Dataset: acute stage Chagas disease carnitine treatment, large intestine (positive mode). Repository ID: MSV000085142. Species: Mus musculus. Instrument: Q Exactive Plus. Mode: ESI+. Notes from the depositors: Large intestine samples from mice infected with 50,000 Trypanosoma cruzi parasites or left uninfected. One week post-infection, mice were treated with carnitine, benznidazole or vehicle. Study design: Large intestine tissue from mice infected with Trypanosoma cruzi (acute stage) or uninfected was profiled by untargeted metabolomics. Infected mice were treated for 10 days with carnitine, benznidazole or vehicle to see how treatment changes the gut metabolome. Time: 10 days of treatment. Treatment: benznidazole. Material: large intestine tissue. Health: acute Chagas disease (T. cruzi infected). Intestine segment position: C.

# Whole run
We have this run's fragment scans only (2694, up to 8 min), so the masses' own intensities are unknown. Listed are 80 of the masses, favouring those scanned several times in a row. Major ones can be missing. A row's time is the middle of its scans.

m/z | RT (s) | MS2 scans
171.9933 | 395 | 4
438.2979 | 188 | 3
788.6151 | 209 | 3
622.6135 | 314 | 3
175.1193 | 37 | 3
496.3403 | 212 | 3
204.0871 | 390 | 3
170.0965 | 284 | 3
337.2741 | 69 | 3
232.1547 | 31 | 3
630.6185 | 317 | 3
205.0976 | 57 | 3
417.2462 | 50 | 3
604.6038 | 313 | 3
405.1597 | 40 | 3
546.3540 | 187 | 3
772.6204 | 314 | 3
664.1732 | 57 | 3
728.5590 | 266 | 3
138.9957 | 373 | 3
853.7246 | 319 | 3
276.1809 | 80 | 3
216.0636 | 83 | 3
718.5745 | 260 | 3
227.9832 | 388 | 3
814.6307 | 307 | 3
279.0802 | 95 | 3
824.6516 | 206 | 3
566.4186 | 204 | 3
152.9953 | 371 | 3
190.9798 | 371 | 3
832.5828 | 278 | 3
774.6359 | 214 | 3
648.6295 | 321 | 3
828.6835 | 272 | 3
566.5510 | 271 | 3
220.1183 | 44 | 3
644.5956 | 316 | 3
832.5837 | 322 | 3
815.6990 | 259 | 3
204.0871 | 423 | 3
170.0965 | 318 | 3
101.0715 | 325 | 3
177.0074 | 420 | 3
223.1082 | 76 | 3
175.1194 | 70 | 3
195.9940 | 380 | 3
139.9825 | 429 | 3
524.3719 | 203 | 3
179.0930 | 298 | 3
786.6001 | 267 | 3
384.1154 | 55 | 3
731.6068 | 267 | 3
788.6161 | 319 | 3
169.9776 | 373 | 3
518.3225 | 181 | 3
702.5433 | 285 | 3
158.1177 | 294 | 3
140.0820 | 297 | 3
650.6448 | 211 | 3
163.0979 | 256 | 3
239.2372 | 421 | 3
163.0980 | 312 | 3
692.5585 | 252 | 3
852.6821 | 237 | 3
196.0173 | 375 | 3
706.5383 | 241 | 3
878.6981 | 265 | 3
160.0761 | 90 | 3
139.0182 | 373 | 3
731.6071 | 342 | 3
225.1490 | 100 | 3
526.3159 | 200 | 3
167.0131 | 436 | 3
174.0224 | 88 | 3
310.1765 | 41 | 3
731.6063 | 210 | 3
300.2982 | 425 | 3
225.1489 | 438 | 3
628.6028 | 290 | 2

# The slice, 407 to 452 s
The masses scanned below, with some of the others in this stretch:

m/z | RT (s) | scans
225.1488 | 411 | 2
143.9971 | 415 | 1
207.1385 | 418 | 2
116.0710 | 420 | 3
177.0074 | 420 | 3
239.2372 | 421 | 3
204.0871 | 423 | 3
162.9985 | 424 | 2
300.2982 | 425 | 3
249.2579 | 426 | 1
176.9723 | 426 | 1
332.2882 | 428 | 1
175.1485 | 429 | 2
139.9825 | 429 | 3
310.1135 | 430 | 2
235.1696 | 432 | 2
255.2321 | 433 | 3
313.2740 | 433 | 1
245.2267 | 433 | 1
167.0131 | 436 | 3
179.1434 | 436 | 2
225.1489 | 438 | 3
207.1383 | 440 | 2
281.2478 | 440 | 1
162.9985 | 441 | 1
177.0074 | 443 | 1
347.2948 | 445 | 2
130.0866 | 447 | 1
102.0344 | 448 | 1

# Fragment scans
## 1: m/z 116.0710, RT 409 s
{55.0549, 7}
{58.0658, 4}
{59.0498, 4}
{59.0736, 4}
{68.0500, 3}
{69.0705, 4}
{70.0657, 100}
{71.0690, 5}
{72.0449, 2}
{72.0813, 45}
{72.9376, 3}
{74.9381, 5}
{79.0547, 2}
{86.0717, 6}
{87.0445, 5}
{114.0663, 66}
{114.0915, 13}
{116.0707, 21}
Likely formula C5H9NO2 ([M+H]+, ion C5H10NO2+).
Structure candidates for C5H9NO2 [M+H]+, most likely first:
- Proline, O=C(O)C1CCCN1 (0.49)
- 2-imino-3-methylbutanoic acid, CC(C)C(=N)C(=O)O (0.04)
- 2-(prop-1-enylamino)acetic acid, CC=CNCC(=O)O (0.03)
- something else (0.44)
Annotated peaks:
- 55.0549 = C4H7+ (loss of CH3NO2)
- 59.0498 = C3H7O+ (loss of C2H3NO)
- 70.0657 = C4H8N+ (loss of CH2O2)
- 72.0813 = C4H10N+ (loss of CO2)
- 87.0445 = C4H7O2+ (loss of CH3N)
- 116.0707 = C5H10NO2+ precursor

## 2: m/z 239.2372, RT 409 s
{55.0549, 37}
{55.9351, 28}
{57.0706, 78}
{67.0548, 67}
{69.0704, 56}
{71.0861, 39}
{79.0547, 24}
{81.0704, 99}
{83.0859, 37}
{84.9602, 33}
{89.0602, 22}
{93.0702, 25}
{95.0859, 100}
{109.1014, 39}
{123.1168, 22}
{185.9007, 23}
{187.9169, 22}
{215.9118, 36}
Ion formula C16H31O+; adduct and structure open.
Structure candidates, most likely first:
- hexadec-1-yn-3-ol, C#CC(O)CCCCCCCCCCCCC as [M+H]+ (0.08)
- Palmitic acid, CCCCCCCCCCCCCCCC(=O)O as [M+H-H2O]+ (0.06)
- something else (0.86)
Annotated peaks:
- 55.0549 = C4H7+
- 57.0706 = C4H9+
- 67.0548 = C5H7+
- 69.0704 = C5H9+
- 71.0861 = C5H11+
- 79.0547 = C6H7+
- 81.0704 = C6H9+
- 83.0859 = C6H11+
- 93.0702 = C7H9+
- 95.0859 = C7H11+
- 109.1014 = C8H13+
- 123.1168 = C9H15+

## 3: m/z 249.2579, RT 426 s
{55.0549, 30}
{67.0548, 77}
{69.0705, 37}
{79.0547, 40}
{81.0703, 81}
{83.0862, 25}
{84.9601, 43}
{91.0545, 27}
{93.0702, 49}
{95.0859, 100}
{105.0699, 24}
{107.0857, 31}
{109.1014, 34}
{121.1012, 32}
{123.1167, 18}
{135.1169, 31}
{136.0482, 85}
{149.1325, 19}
Ion formula C18H33+; adduct and structure open.
Annotated peaks:
- 55.0549 = C4H7+
- 67.0548 = C5H7+
- 69.0705 = C5H9+
- 79.0547 = C6H7+
- 81.0703 = C6H9+
- 83.0862 = C6H11+
- 93.0702 = C7H9+
- 95.0859 = C7H11+
- 107.0857 = C8H11+
- 109.1014 = C8H13+
- 121.1012 = C9H13+
- 123.1167 = C9H15+
- 135.1169 = C10H15+
- 149.1325 = C11H17+

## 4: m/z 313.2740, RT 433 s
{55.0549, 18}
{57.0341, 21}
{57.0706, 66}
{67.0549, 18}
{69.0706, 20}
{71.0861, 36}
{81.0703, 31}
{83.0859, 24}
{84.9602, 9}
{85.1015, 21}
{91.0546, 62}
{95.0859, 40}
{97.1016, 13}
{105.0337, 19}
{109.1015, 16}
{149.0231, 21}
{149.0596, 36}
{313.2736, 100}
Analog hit: MG 22:0 | [M+H-H2O]+ | delta -84.0939 | -C6H12. Ion formula C19H37O3+. The link is tentative.
Annotated peaks:
- 55.0549 = C4H7+
- 57.0341 = C3H5O+
- 57.0706 = C4H9+
- 67.0549 = C5H7+
- 69.0706 = C5H9+
- 71.0861 = C5H11+
- 81.0703 = C6H9+
- 83.0859 = C6H11+
- 85.1015 = C6H13+
- 91.0546 = C7H7+
- 95.0859 = C7H11+
- 97.1016 = C7H13+
- 109.1015 = C8H13+
- 313.2736 = C19H37O3+ precursor

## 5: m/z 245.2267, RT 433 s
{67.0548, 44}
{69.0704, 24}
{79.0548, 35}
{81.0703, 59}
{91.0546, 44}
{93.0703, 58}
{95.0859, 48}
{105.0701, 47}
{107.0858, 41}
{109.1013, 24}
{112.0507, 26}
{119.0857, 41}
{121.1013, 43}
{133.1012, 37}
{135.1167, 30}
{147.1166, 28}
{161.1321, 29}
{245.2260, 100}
Formula only (level 4): ion C18H29+; adduct uncertain.
Annotated peaks:
- 67.0548 = C5H7+
- 69.0704 = C5H9+
- 79.0548 = C6H7+
- 81.0703 = C6H9+
- 91.0546 = C7H7+
- 93.0703 = C7H9+
- 95.0859 = C7H11+
- 105.0701 = C8H9+
- 107.0858 = C8H11+
- 109.1013 = C8H13+
- 119.0857 = C9H11+
- 121.1013 = C9H13+
- 133.1012 = C10H13+
- 135.1167 = C10H15+
- 147.1166 = C11H15+ (loss of C7H14)
- 161.1321 = C12H17+ (loss of C6H12)
- 245.2260 = C18H29+ precursor

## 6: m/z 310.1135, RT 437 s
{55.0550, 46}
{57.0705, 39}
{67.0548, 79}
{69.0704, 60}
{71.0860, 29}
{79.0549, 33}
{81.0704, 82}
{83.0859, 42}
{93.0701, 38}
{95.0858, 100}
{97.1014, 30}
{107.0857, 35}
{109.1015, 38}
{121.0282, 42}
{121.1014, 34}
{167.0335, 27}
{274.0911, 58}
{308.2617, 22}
Likely formula C11H19NO9 ([M+H]+, ion C11H20NO9+).
Annotated peaks:
- 55.0550 = C4H7+
- 57.0705 = C4H9+
- 67.0548 = C5H7+
- 69.0704 = C5H9+
- 71.0860 = C5H11+
- 79.0549 = C6H7+
- 81.0704 = C6H9+
- 83.0859 = C6H11+
- 93.0701 = C7H9+
- 95.0858 = C7H11+
- 97.1014 = C7H13+
- 107.0857 = C8H11+
- 109.1015 = C8H13+
- 121.0282 = C7H5O2+
- 121.1014 = C9H13+
- 167.0335 = C8H7O4+

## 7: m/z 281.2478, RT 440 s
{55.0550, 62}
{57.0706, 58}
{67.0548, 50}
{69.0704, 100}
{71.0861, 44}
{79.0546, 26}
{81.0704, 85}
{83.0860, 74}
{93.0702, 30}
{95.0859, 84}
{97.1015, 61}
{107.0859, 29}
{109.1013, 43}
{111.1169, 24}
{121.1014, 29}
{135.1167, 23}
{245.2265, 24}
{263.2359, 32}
Ion formula C18H33O2+; adduct and structure open. Likely class: Fatty Acyls.
Annotated peaks:
- 55.0550 = C4H7+
- 57.0706 = C4H9+
- 67.0548 = C5H7+
- 69.0704 = C5H9+
- 71.0861 = C5H11+
- 79.0546 = C6H7+
- 81.0704 = C6H9+
- 83.0860 = C6H11+
- 93.0702 = C7H9+
- 95.0859 = C7H11+
- 97.1015 = C7H13+
- 107.0859 = C8H11+
- 109.1013 = C8H13+
- 111.1169 = C8H15+
- 121.1014 = C9H13+
- 135.1167 = C10H15+
- 245.2265 = C18H29+ (loss of 2 H2O)

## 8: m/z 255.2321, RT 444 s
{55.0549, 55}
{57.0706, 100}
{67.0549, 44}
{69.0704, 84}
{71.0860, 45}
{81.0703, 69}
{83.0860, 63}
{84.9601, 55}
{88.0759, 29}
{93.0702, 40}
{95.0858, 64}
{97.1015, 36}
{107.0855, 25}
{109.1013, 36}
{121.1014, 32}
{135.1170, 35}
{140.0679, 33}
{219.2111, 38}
Ion formula C16H31O2+; adduct and structure open. Likely class: Fatty Acyls.
Annotated peaks:
- 55.0549 = C4H7+
- 57.0706 = C4H9+
- 67.0549 = C5H7+
- 69.0704 = C5H9+
- 71.0860 = C5H11+
- 81.0703 = C6H9+
- 83.0860 = C6H11+
- 93.0702 = C7H9+
- 95.0858 = C7H11+
- 97.1015 = C7H13+
- 107.0855 = C8H11+
- 109.1013 = C8H13+
- 121.1014 = C9H13+
- 135.1170 = C10H15+
- 219.2111 = C16H27+ (loss of 2 H2O)

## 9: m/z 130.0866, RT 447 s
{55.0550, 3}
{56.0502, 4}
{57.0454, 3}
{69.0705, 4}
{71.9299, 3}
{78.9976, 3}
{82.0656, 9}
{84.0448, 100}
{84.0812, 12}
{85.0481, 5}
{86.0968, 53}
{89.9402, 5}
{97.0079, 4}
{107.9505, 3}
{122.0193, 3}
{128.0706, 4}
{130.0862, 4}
Ion formula C6H12NO2+; adduct and structure open.
Annotated peaks:
- 82.0656 = C5H8N+ (loss of CH4O2)
- 84.0448 = C4H6NO+ (loss of C2H6O)
- 84.0812 = C5H10N+ (loss of CH2O2)
- 86.0968 = C5H12N+ (loss of CO2)
- 130.0862 = C6H12NO2+ precursor

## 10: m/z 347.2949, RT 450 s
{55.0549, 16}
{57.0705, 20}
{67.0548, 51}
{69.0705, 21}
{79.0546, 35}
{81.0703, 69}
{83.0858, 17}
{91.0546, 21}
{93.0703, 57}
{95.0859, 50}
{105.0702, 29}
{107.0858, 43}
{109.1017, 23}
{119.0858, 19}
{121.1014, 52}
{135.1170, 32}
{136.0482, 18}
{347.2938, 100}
Ion formula C23H39O2+; adduct and structure open.
Annotated peaks:
- 55.0549 = C4H7+
- 57.0705 = C4H9+
- 67.0548 = C5H7+
- 69.0705 = C5H9+
- 79.0546 = C6H7+
- 81.0703 = C6H9+
- 83.0858 = C6H11+
- 91.0546 = C7H7+
- 93.0703 = C7H9+
- 95.0859 = C7H11+
- 105.0702 = C8H9+
- 107.0858 = C8H11+
- 109.1017 = C8H13+
- 119.0858 = C9H11+
- 121.1014 = C9H13+
- 135.1170 = C10H15+
- 347.2938 = C23H39O2+ precursor

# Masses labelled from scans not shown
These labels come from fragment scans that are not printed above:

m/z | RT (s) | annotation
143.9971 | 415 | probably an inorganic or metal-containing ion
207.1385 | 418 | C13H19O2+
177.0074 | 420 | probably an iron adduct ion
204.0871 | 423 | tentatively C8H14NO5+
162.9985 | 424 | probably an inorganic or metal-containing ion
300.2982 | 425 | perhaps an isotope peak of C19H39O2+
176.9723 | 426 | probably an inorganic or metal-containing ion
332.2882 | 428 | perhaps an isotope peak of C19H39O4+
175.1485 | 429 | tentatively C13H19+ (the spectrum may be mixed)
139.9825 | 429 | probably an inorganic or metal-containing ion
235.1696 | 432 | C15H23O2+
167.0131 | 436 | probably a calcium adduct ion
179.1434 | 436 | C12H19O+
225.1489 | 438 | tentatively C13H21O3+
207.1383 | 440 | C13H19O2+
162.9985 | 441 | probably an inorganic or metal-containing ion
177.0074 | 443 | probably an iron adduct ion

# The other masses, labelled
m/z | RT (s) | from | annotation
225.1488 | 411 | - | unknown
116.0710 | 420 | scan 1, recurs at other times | probably C5H9NO2 [M+H]+ (perhaps background, or a peak's tail)
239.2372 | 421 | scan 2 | C16H31O+
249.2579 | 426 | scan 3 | C18H33+
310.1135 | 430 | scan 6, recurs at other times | probably C11H19NO9 [M+H]+ (perhaps background, or a peak's tail)
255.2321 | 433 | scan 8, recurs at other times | C16H31O2+ (perhaps background, or a peak's tail)
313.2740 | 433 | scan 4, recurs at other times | C19H37O3+ (perhaps background, or a peak's tail)
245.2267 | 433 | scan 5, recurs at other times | C18H29+ (perhaps background, or a peak's tail)
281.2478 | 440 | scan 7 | C18H33O2+
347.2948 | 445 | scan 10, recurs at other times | C23H39O2+ (perhaps background, or a peak's tail)
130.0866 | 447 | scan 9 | C6H12NO2+
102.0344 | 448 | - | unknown